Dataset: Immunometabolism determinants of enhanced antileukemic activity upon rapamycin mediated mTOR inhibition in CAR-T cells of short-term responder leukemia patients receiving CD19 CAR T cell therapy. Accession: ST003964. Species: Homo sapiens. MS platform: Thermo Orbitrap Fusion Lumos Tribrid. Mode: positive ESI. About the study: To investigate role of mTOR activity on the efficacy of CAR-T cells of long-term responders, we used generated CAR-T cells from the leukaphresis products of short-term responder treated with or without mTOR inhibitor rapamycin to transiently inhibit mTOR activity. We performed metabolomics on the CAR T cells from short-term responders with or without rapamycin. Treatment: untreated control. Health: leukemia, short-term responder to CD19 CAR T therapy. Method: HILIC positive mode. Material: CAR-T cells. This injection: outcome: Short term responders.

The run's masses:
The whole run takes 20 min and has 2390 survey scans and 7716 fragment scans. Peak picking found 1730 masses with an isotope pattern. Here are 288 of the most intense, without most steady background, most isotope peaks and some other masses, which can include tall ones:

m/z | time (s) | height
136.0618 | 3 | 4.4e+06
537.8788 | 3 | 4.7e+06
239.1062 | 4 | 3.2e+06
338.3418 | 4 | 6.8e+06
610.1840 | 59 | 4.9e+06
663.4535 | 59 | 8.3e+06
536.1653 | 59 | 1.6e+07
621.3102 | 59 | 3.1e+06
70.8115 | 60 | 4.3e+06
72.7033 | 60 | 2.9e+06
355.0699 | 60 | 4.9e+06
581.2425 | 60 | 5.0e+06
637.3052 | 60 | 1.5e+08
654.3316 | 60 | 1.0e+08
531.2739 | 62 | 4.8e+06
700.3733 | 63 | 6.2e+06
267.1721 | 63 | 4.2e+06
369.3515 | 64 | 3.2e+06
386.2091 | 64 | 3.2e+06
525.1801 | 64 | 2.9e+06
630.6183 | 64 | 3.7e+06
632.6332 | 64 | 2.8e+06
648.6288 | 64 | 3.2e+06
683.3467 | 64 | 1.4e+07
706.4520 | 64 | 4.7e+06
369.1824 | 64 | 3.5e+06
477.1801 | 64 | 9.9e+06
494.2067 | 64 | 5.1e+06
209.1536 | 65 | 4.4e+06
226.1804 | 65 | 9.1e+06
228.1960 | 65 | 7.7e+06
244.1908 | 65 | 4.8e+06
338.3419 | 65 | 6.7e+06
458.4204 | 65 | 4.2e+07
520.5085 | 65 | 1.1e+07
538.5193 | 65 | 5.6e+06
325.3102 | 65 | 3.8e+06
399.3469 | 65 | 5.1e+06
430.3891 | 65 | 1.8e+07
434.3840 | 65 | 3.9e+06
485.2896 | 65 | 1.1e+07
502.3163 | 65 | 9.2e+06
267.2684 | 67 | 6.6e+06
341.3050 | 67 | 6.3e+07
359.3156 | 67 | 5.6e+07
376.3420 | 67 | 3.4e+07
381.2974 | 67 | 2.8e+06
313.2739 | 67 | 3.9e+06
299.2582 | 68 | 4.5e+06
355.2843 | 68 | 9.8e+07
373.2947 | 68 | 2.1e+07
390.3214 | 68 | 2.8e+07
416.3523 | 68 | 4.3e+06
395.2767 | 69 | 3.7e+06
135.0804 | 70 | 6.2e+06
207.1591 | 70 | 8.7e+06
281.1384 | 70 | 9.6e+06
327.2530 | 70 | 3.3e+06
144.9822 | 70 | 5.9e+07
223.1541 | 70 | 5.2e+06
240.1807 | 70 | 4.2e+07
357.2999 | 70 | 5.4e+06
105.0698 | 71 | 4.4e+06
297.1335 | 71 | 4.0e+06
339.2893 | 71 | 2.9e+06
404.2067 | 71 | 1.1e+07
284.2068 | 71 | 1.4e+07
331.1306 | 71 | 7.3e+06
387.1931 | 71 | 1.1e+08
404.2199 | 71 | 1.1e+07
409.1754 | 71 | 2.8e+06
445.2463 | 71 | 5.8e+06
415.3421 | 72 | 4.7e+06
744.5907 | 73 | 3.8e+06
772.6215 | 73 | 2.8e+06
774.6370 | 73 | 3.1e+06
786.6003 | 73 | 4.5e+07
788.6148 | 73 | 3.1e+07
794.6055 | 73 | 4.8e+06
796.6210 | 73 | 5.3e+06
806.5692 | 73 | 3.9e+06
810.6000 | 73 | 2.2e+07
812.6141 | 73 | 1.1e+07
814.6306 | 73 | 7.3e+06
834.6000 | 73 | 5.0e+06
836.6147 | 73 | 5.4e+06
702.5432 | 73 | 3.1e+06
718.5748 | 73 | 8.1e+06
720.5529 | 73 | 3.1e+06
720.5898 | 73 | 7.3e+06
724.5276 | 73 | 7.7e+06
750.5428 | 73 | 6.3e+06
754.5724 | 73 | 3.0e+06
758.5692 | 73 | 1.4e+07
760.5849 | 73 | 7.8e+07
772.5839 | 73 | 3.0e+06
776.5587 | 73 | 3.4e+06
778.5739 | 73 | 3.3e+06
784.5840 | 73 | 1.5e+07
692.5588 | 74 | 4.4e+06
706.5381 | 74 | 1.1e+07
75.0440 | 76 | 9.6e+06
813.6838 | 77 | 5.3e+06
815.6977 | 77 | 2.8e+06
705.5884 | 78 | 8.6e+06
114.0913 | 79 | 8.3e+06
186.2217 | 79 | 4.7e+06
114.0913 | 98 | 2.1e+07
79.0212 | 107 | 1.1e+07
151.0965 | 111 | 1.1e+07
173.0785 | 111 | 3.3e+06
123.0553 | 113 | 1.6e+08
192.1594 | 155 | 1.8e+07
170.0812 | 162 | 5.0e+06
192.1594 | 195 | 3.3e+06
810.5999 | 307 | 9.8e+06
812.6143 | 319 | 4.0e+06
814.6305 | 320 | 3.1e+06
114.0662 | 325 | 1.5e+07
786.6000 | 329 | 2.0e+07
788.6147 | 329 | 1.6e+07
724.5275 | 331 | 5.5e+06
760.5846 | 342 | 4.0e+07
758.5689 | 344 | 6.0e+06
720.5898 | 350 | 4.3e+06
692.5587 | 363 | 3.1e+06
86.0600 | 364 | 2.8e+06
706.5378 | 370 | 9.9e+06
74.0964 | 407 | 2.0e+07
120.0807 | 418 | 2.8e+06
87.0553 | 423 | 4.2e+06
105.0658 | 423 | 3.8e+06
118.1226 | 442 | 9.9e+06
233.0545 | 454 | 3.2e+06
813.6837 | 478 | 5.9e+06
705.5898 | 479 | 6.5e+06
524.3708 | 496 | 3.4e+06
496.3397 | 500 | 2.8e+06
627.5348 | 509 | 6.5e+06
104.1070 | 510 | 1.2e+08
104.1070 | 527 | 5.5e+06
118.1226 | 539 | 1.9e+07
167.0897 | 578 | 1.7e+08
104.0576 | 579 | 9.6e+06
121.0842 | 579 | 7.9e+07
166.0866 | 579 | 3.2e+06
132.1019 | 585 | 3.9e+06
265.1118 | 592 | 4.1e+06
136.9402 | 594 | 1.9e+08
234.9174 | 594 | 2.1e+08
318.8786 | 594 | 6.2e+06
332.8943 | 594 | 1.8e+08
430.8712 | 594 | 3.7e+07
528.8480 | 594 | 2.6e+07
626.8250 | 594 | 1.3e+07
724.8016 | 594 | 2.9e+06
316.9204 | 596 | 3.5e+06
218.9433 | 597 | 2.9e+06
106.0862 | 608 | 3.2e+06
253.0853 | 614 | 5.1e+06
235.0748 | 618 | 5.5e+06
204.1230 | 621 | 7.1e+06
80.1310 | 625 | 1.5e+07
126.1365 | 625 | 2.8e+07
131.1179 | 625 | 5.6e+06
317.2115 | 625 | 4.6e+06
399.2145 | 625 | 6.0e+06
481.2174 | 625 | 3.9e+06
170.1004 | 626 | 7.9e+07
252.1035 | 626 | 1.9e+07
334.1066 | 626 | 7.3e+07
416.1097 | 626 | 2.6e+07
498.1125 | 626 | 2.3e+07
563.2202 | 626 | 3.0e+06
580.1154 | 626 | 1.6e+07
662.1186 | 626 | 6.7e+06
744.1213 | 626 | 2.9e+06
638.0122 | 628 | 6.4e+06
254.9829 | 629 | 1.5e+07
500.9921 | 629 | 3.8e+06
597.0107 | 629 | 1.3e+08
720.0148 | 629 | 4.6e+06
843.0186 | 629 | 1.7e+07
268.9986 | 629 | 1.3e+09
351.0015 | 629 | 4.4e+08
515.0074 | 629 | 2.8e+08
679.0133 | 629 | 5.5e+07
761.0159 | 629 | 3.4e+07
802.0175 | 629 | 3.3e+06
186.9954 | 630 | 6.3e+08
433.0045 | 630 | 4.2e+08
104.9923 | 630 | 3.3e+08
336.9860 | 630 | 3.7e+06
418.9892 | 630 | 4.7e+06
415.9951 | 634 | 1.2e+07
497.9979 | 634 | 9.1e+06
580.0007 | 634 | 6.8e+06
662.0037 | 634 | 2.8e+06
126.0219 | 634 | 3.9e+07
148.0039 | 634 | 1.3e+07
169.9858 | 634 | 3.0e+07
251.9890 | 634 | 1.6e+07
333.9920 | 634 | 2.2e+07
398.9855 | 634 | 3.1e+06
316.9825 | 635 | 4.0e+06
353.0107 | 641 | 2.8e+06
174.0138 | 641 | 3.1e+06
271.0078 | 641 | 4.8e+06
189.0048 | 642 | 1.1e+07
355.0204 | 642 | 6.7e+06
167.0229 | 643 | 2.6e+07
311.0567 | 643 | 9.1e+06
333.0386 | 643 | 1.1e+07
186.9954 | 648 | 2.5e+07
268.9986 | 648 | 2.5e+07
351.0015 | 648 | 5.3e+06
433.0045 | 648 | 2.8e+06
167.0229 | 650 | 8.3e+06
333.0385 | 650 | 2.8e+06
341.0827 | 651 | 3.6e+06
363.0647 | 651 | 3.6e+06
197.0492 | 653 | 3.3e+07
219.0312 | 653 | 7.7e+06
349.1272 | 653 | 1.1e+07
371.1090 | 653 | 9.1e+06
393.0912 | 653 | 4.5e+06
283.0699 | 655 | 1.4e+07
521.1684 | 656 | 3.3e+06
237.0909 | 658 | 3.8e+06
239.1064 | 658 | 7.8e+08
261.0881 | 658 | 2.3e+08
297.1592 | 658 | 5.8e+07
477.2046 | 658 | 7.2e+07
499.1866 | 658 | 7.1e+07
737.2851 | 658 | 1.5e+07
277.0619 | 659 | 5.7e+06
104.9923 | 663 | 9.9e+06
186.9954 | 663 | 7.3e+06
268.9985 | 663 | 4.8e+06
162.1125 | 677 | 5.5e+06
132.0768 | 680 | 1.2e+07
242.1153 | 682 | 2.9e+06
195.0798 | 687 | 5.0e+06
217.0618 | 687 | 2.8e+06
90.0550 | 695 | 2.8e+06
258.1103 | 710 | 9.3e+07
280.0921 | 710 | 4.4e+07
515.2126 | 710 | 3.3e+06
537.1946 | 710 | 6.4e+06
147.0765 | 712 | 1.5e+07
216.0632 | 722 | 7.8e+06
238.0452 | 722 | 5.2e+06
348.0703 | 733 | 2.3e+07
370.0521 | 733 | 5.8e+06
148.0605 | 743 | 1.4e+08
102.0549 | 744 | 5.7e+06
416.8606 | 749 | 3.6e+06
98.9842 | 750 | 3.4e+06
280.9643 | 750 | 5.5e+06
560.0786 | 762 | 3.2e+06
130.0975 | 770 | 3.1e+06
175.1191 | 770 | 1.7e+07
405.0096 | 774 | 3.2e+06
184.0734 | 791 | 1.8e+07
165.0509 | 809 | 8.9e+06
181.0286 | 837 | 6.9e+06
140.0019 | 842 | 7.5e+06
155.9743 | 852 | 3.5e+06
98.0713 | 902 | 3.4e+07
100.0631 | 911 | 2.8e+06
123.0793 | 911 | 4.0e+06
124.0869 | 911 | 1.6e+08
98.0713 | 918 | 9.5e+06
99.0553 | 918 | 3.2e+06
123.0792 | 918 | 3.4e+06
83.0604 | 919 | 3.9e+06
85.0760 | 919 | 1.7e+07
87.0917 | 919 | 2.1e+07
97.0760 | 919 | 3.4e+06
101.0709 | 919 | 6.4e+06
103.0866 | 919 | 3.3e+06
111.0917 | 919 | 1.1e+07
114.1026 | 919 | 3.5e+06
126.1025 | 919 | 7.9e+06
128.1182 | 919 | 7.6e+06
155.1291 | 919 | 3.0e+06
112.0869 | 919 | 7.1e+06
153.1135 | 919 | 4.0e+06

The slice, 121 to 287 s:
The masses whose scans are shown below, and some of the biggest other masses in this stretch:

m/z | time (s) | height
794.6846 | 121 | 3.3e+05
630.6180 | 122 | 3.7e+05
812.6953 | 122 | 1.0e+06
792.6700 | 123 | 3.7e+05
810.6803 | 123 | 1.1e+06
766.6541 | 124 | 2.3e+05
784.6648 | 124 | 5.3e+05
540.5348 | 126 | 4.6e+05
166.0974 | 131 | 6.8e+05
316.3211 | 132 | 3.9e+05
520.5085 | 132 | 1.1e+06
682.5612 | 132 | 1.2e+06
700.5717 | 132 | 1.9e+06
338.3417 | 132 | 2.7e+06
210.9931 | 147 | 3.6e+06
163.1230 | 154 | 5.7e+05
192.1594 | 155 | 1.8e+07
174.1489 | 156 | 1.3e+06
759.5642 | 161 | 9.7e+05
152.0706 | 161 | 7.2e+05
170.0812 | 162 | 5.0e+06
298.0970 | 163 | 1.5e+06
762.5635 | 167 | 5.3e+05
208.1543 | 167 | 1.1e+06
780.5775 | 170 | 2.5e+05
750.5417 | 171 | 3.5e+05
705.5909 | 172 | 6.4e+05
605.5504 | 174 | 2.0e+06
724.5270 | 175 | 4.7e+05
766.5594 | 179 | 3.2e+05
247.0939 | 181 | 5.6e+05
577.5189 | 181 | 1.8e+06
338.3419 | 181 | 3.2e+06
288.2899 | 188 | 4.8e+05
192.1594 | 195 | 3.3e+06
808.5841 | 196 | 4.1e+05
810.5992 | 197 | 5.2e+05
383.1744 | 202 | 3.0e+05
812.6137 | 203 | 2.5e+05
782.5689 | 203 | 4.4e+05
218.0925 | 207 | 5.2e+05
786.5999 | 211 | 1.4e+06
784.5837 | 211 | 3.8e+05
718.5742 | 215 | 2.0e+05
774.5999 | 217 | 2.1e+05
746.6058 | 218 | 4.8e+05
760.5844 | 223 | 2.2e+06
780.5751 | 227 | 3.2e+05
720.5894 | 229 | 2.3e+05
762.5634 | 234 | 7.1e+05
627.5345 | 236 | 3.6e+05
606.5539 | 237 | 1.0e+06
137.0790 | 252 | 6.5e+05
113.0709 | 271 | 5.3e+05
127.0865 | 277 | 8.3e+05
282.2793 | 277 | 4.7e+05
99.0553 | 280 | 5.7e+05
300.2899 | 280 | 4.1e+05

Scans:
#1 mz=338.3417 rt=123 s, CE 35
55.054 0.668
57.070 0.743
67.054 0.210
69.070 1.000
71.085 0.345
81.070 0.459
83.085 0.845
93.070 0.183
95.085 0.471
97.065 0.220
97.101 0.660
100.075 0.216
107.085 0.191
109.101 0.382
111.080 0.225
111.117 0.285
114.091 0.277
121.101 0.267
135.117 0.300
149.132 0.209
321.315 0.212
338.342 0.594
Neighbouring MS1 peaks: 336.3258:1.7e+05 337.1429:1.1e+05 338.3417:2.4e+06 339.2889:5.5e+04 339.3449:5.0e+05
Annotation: [M+H]+ of FA 22:1 amide, C22H43NO; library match, given at the level the spectrum supports.
Peak assignments:
  338.342 precursor
  321.315 C22H41O+ (NH3 lost)
  149.132 C11H17+
  135.117 C10H15+
  121.101 C9H13+
  114.091 C6H12NO+
  111.117 C8H15+
  111.080 C7H11O+
  109.101 C8H13+
  107.085 C8H11+
  100.075 C5H10NO+
  97.101 C7H13+
  97.065 C6H9O+
  95.085 C7H11+
  93.070 C7H9+
  83.085 C6H11+
  81.070 C6H9+
  71.085 C5H11+
  69.070 C5H9+
  67.054 C5H7+
  57.070 C4H9+
  55.054 C4H7+

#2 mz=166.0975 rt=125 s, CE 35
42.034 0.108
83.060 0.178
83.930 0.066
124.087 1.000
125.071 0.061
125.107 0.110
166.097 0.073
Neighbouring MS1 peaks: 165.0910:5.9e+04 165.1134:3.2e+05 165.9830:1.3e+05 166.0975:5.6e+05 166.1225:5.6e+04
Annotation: Likely formula C8H11N3O ([M+H]+, ion C8H12N3O+).
Peak assignments:
  166.097 precursor
  125.071 C6H9N2O+ (C2H3N lost)
  124.087 C6H10N3+ (C2H2O lost)
  83.060 C4H7N2+ (C4H5NO lost)
  42.034 C2H4N+

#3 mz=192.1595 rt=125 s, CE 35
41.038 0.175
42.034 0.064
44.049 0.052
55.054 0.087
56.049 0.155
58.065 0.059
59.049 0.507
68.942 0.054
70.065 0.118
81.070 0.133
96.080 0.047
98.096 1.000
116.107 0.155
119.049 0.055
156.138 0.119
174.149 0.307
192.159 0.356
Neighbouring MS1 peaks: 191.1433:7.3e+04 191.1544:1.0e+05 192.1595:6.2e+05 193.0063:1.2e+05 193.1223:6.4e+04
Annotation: Triisopropanolamine, C9H21NO3, [M+H]+, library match (level 2). SMILES CC(O)CN(CC(C)O)CC(C)O.
Peak assignments:
  192.159 precursor
  174.149 C9H20NO2+ (H2O lost)
  156.138 C9H18NO+ (2 H2O lost)
  116.107 C6H14NO+ (C3H8O2 lost)
  98.096 C6H12N+
  96.080 C6H10N+
  81.070 C6H9+
  70.065 C4H8N+
  59.049 C3H7O+
  58.065 C3H8N+
  56.049 C3H6N+
  55.054 C4H7+
  42.034 C2H4N+
  41.038 C3H5+

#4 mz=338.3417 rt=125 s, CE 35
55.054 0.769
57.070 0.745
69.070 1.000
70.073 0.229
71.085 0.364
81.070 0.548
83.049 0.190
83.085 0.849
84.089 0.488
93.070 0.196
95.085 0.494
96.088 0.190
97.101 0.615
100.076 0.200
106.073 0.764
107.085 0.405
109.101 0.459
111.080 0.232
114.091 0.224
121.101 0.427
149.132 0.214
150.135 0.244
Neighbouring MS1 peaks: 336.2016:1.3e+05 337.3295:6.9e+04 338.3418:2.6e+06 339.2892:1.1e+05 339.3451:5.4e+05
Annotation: [M+H]+ of C22H43NO. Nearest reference: FA 22:1 amide; the fit is partial.
Peak assignments:
  149.132 C11H17+
  121.101 C9H13+
  114.091 C6H12NO+
  111.080 C7H11O+
  109.101 C8H13+
  107.085 C8H11+
  100.076 C5H10NO+
  97.101 C7H13+
  95.085 C7H11+
  93.070 C7H9+
  83.085 C6H11+
  81.070 C6H9+
  71.085 C5H11+
  69.070 C5H9+
  57.070 C4H9+
  55.054 C4H7+

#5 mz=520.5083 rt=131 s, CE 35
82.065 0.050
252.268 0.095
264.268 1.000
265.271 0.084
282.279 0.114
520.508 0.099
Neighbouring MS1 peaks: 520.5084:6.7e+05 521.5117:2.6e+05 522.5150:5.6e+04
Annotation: Fragments are those of a ceramide. Mass fits Cer 18:1;O2/16:0, C34H67NO3, as [M+H-H2O]+.
Peak assignments:
  520.508 precursor
  282.279 C18H36NO+
  264.268 C18H34N+
  252.268 C17H34N+
  82.065 C5H8N+

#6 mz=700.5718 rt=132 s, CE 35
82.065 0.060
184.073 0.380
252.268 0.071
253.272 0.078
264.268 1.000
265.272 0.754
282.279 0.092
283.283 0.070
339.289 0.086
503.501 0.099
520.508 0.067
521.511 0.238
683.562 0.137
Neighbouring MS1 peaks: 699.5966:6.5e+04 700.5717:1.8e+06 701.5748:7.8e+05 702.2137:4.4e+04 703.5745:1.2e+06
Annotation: The fragments point to hexosylceramide: HexCer 18:1;O2/16:0, C40H77NO8, [M+H]+. Double-bond positions are not determined.
Peak assignments:
  520.508 C34H66NO2+
  339.289 C21H39O3+
  282.279 C18H36NO+
  264.268 C18H34N+
  252.268 C17H34N+
  82.065 C5H8N+

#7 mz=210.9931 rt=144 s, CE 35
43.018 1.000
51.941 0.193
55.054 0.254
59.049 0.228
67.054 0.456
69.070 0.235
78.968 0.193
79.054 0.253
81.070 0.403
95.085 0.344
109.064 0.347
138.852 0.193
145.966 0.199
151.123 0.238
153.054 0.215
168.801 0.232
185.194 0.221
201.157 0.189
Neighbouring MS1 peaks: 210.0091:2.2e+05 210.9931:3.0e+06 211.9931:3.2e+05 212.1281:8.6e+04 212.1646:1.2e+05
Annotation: Formula: undetermined. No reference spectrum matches.

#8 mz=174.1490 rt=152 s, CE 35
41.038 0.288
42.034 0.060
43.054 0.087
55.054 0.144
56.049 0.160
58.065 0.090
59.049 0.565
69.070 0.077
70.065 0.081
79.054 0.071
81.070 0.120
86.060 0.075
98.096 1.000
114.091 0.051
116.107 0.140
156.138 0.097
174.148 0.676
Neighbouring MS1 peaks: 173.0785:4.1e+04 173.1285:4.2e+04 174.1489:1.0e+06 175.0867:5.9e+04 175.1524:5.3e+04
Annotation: This mass peaks at the same time as that of scan 3, and the two masses fit one molecule, C9H21NO3, as [M+H]+ there and [M+H-H2O]+ here. So this ion is probably C9H20NO2+.
Peak assignments:
  174.148 precursor
  156.138 C9H18NO+ (H2O lost)
  116.107 C6H14NO+ (C3H6O lost)
  114.091 C6H12NO+ (C3H8O lost)
  98.096 C6H12N+ (C3H8O2 lost)
  86.060 C4H8NO+ (C5H12O lost)
  81.070 C6H9+
  79.054 C6H7+
  70.065 C4H8N+
  69.070 C5H9+
  59.049 C3H7O+
  58.065 C3H8N+
  56.049 C3H6N+
  55.054 C4H7+
  43.054 C3H7+
  42.034 C2H4N+
  41.038 C3H5+

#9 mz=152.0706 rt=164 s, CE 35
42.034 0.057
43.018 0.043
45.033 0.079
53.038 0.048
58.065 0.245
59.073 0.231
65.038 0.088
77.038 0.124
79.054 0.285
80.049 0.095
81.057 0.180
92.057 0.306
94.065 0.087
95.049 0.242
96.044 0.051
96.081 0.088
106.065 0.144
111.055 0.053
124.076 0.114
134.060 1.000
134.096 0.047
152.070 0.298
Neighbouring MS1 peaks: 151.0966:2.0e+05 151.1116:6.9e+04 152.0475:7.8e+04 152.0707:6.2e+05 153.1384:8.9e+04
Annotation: Likely formula C8H9NO2 ([M+H]+, ion C8H10NO2+).
Peak assignments:
  152.070 precursor
  134.060 C8H8NO+ (H2O lost)
  124.076 C7H10NO+ (CO lost)
  106.065 C7H8N+ (CH2O2 lost)
  96.081 C6H10N+ (C2O2 lost)
  96.044 C5H6NO+ (C3H4O lost)
  95.049 C6H7O+ (C2H3NO lost)
  80.049 C5H6N+ (C3H4O2 lost)
  79.054 C6H7+ (C2H3NO2 lost)
  77.038 C6H5+ (C2H5NO2 lost)
  65.038 C5H5+ (C3H5NO2 lost)
  53.038 C4H5+ (C4H5NO2 lost)
  45.033 C2H5O+
  43.018 C2H3O+
  42.034 C2H4N+

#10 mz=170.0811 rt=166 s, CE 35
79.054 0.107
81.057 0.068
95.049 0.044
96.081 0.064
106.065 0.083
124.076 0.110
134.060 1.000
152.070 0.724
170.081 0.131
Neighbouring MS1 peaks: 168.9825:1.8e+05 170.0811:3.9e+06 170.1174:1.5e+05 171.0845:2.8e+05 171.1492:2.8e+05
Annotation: [M+H]+, C8H11NO3, Cc1ncc(CO)c(CO)c1O, pyridoxine [level 2].
Peak assignments:
  170.081 precursor
  152.070 C8H10NO2+ (H2O lost)
  134.060 C8H8NO+ (2 H2O lost)
  124.076 C7H10NO+ (CH2O2 lost)
  106.065 C7H8N+ (CH2O2 + H2O lost)
  96.081 C6H10N+ (C2H2O3 lost)
  79.054 C6H7+ (C2H5NO3 lost)

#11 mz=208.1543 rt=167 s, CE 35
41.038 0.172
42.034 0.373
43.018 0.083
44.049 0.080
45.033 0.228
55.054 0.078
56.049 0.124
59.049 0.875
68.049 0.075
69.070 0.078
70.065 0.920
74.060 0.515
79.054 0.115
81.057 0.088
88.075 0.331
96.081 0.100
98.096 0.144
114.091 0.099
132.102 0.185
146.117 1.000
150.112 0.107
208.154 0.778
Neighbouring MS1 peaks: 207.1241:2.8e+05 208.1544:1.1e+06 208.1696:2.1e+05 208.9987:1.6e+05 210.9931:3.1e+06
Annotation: Ion formula C9H22NO4+; adduct and structure open.
Peak assignments:
  208.154 precursor
  150.112 C6H16NO3+ (C3H6O lost)
  146.117 C7H16NO2+ (C2H6O2 lost)
  132.102 C6H14NO2+ (C3H8O2 lost)
  114.091 C6H12NO+
  98.096 C6H12N+
  96.081 C6H10N+
  88.075 C4H10NO+
  79.054 C6H7+
  74.060 C3H8NO+
  70.065 C4H8N+
  69.070 C5H9+
  68.049 C4H6N+
  59.049 C3H7O+
  56.049 C3H6N+
  55.054 C4H7+
  45.033 C2H5O+
  44.049 C2H6N+
  43.018 C2H3O+
  42.034 C2H4N+
  41.038 C3H5+

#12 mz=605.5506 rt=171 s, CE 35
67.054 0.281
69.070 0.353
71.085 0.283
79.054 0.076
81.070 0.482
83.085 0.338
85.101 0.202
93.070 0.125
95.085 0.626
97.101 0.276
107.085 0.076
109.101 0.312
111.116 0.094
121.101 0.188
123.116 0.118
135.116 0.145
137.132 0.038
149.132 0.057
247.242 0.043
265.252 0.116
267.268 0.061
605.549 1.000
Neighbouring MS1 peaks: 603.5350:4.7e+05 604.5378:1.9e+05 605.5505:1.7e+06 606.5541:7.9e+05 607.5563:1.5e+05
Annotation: Ion formula C39H73O4+; adduct and structure open.
Peak assignments:
  605.549 precursor
  267.268 C18H35O+
  265.252 C18H33O+
  247.242 C18H31+
  149.132 C11H17+
  137.132 C10H17+
  135.116 C10H15+
  123.116 C9H15+
  121.101 C9H13+
  111.116 C8H15+
  109.101 C8H13+
  107.085 C8H11+
  97.101 C7H13+
  95.085 C7H11+
  93.070 C7H9+
  85.101 C6H13+
  83.085 C6H11+
  81.070 C6H9+
  79.054 C6H7+
  71.085 C5H11+
  69.070 C5H9+
  67.054 C5H7+

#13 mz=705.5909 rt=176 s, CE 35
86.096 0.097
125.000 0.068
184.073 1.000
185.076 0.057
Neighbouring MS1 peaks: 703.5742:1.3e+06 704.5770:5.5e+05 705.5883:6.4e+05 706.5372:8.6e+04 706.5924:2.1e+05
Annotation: Fragments are those of a sphingomyelin. Mass fits SM 34:0;O2, C39H81N2O6P, as [M+H]+.
Peak assignments:
  184.073 C5H15NO4P+
  125.000 C2H6O4P+
  86.096 C5H12N+

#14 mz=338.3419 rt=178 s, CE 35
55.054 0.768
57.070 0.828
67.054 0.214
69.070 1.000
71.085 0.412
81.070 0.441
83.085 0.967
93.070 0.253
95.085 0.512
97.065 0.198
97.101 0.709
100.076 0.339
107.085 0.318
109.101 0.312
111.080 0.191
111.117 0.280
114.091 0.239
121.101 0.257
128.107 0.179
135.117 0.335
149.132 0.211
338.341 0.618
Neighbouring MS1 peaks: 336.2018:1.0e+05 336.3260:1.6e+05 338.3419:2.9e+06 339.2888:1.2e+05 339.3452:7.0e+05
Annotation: Likely formula C22H43NO ([M+H]+, ion C22H44NO+).
Peak assignments:
  338.341 precursor
  149.132 C11H17+
  135.117 C10H15+
  128.107 C7H14NO+
  121.101 C9H13+
  114.091 C6H12NO+
  111.117 C8H15+
  111.080 C7H11O+
  109.101 C8H13+
  107.085 C8H11+
  100.076 C5H10NO+
  97.101 C7H13+
  97.065 C6H9O+
  95.085 C7H11+
  93.070 C7H9+
  83.085 C6H11+
  81.070 C6H9+
  71.085 C5H11+
  69.070 C5H9+
  67.054 C5H7+
  57.070 C4H9+
  55.054 C4H7+

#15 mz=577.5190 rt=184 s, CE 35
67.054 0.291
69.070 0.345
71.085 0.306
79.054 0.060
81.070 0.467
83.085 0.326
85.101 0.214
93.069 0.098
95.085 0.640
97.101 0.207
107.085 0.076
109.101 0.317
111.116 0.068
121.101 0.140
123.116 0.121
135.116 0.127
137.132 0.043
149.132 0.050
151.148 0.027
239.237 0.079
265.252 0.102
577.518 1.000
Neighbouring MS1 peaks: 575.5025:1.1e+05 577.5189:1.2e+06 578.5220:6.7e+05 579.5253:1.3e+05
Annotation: Ion formula probably C37H69O4+.
Peak assignments:
  577.518 precursor
  265.252 C18H33O+
  239.237 C16H31O+
  151.148 C11H19+
  149.132 C11H17+
  137.132 C10H17+
  135.116 C10H15+
  123.116 C9H15+
  121.101 C9H13+
  111.116 C8H15+
  109.101 C8H13+
  107.085 C8H11+
  97.101 C7H13+
  95.085 C7H11+
  93.069 C7H9+
  85.101 C6H13+
  83.085 C6H11+
  81.070 C6H9+
  79.054 C6H7+
  71.085 C5H11+
  69.070 C5H9+
  67.054 C5H7+

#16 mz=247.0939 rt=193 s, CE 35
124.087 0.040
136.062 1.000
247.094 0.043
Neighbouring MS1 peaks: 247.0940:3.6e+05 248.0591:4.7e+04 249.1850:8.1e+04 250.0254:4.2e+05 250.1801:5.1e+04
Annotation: Ion formula probably C10H11N6O2+.
Peak assignments:
  247.094 precursor
  136.062 C5H6N5+

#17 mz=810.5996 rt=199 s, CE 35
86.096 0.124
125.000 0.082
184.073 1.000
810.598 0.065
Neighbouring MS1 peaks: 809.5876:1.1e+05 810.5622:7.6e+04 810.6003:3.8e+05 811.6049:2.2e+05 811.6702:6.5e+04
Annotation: Likely formula C46H84NO8P ([M+H]+, ion C46H85NO8P+).
Peak assignments:
  810.598 precursor
  184.073 C5H15NO4P+
  125.000 C2H6O4P+
  86.096 C5H12N+

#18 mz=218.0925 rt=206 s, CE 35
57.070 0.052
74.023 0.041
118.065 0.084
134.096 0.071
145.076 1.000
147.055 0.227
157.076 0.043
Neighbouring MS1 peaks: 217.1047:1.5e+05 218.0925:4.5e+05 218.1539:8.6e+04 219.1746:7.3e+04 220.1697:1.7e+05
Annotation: Likely formula C11H11N3O2 ([M+H]+, ion C11H12N3O2+).
Peak assignments:
  157.076 C10H9N2+ (CH3NO2 lost)
  147.055 C8H7N2O+ (C3H5NO lost)
  145.076 C9H9N2+ (C2H3NO2 lost)
  134.096 C9H12N+ (C2N2O2 lost)
  118.065 C8H8N+
  74.023 C2H4NO2+

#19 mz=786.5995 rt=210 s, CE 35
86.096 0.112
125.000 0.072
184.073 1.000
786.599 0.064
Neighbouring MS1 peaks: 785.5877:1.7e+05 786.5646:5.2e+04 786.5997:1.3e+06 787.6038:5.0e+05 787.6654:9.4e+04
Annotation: phosphatidylcholine; PC 36:2; C44H84NO8P; [M+H]+.
Peak assignments:
  786.599 precursor
  184.073 C5H15NO4P+
  125.000 C2H6O4P+
  86.096 C5H12N+

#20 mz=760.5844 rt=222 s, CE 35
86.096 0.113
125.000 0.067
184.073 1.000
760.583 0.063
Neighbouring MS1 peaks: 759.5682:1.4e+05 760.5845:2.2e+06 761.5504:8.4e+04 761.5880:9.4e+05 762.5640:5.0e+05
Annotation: Likely formula C42H82NO8P ([M+H]+, ion C42H83NO8P+).
Peak assignments:
  760.583 precursor
  184.073 C5H15NO4P+
  125.000 C2H6O4P+
  86.096 C5H12N+

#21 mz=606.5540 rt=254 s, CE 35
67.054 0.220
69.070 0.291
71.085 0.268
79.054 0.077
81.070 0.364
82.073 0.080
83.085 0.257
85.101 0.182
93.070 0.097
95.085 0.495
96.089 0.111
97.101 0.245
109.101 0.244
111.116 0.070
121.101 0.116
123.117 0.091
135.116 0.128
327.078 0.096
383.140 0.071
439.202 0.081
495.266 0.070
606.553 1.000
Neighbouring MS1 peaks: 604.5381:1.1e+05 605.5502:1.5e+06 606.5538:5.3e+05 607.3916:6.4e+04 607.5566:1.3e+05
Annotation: Ion formula probably C39H73O4+.

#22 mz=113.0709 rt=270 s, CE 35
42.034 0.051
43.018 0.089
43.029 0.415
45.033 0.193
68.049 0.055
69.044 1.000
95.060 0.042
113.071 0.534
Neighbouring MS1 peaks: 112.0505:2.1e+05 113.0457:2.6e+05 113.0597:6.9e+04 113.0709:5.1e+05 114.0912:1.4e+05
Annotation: Likely formula C5H8N2O ([M+H]+, ion C5H9N2O+).
Peak assignments:
  113.071 precursor
  95.060 C5H7N2+ (H2O lost)
  69.044 C3H5N2+ (C2H4O lost)
  68.049 C4H6N+ (CH3NO lost)
  45.033 C2H5O+ (C3H4N2 lost)
  43.018 C2H3O+ (C3H6N2 lost)
  42.034 C2H4N+ (C3H5NO lost)
Ranked candidates for C5H8N2O [M+H]+:
  OCCn1ccnc1 (36%)
  2-pyrazol-1-ylethanol, OCCn1cccn1 (22%)
  N#CC=CNCCO (in silico) (3%)
  none of these (39%)

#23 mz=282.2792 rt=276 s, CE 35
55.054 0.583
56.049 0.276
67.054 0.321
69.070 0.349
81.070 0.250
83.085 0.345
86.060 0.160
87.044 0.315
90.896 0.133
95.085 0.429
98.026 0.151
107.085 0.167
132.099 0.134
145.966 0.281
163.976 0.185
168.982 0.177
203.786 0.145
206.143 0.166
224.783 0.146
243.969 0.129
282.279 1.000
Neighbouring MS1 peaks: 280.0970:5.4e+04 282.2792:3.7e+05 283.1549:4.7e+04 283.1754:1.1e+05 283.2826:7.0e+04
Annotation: Ion formula C18H36NO+; adduct and structure open.
Peak assignments:
  282.279 precursor
  107.085 C8H11+
  95.085 C7H11+
  86.060 C4H8NO+
  83.085 C6H11+
  81.070 C6H9+
  69.070 C5H9+
  67.054 C5H7+
  56.049 C3H6N+
  55.054 C4H7+

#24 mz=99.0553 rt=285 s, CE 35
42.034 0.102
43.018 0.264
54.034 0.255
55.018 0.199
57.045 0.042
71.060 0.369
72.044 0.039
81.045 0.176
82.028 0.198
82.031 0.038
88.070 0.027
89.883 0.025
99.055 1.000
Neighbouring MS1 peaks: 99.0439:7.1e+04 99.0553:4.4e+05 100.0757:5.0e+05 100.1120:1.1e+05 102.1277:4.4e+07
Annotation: Likely formula C4H6N2O ([M+H]+, ion C4H7N2O+).
Peak assignments:
  99.055 precursor
  82.028 C4H4NO+ (NH3 lost)
  81.045 C4H5N2+ (H2O lost)
  72.044 C3H6NO+ (HCN lost)
  71.060 C3H7N2+ (CO lost)
  57.045 C2H5N2+ (C2H2O lost)
  55.018 C3H3O+ (CH4N2 lost)
  54.034 C3H4N+ (CH3NO lost)
  43.018 C2H3O+ (C2H4N2 lost)
  42.034 C2H4N+ (C2H3NO lost)
Ranked candidates for C4H6N2O [M+H]+:
  4-amino-1H-pyrrol-3-ol, Nc1c[nH]cc1O (13%)
  NC1=NCCC1=O (in silico) (12%)
  5-amino-3,4-dihydropyrrol-2-one, NC1=NC(=O)CC1 (4%)
  5-amino-2,4-dihydropyrrol-3-one, NC1=NCC(=O)C1 (4%)
  none of these (67%)

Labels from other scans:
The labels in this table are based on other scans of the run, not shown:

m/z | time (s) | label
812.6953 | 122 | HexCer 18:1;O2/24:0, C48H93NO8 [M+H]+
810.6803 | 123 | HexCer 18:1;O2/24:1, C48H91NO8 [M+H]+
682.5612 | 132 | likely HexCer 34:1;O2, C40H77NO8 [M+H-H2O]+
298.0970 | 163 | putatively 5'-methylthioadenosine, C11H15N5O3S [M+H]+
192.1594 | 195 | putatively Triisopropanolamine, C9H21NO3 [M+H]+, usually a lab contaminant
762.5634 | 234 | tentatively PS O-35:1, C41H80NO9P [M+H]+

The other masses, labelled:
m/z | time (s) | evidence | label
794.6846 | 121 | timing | probably [M+H-H2O]+ of the molecule that gives 812.6953 (HexCer 18:1;O2/24:0)
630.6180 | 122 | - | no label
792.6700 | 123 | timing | probably [M+H-H2O]+ of the molecule that gives 810.6803 (HexCer 18:1;O2/24:1)
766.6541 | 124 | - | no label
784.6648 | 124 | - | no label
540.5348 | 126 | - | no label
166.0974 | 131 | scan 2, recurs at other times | probably C8H11N3O [M+H]+ (perhaps background, or a peak's tail)
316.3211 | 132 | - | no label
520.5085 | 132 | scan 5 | Cer 18:1;O2/16:0, C34H67NO3 [M+H-H2O]+
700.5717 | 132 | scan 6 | HexCer 18:1;O2/16:0, C40H77NO8 [M+H]+
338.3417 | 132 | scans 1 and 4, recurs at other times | putatively FA 22:1 amide, C22H43NO [M+H]+, usually a lab contaminant (perhaps background, or a peak's tail)
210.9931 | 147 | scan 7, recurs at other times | no label (perhaps background, or a peak's tail)
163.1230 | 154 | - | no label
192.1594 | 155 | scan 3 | putatively Triisopropanolamine, C9H21NO3 [M+H]+, usually a lab contaminant
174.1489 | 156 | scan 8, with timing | probably [M+H-H2O]+ of the molecule that gives 192.1594 (putatively Triisopropanolamine), usually a lab contaminant
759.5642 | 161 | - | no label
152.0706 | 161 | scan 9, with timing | probably [M+H-H2O]+ of the molecule that gives 170.0812 (putatively pyridoxine)
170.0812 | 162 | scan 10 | putatively pyridoxine, C8H11NO3 [M+H]+
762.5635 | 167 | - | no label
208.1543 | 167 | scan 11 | C9H22NO4+
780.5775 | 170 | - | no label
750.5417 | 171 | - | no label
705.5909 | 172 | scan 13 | SM 34:0;O2, C39H81N2O6P [M+H]+
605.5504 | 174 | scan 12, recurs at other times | C39H73O4+ (perhaps background, or a peak's tail)
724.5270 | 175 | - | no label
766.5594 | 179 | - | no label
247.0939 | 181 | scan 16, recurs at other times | tentatively C10H11N6O2+ (perhaps background, or a peak's tail)
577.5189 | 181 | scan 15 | tentatively C37H69O4+
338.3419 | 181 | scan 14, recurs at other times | probably C22H43NO [M+H]+ (perhaps background, or a peak's tail)
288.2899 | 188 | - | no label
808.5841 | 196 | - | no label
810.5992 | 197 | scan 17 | probably C46H84NO8P [M+H]+
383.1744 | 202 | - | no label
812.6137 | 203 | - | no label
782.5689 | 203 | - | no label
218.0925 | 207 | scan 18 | probably C11H11N3O2 [M+H]+
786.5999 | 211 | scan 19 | PC 36:2, C44H84NO8P [M+H]+
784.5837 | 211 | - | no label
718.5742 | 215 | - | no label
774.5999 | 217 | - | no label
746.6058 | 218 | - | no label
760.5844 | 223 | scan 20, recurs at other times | probably C42H82NO8P [M+H]+ (perhaps background, or a peak's tail)
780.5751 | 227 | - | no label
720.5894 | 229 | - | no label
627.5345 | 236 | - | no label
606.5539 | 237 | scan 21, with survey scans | probably an isotope peak of 605.5504
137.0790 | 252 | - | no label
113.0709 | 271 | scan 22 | probably C5H8N2O [M+H]+
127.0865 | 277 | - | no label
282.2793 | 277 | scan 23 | C18H36NO+
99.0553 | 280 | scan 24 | probably C4H6N2O [M+H]+
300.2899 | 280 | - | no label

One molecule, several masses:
- At 122 s, 2 masses probably come from one molecule, HexCer 18:1;O2/24:0 (C48H93NO8): 812.6953 [M+H]+ and 794.6846 [M+H-H2O]+.
- At 123 s, 2 masses probably come from one molecule, HexCer 18:1;O2/24:1 (C48H91NO8): 810.6803 [M+H]+ and 792.6700 [M+H-H2O]+.
- At 155 s, 2 masses probably come from one molecule, putatively Triisopropanolamine (C9H21NO3), usually a lab contaminant: 192.1594 [M+H]+ and 174.1489 [M+H-H2O]+.
- At 162 s, 2 masses probably come from one molecule, putatively pyridoxine (C8H11NO3): 170.0812 [M+H]+ and 152.0706 [M+H-H2O]+.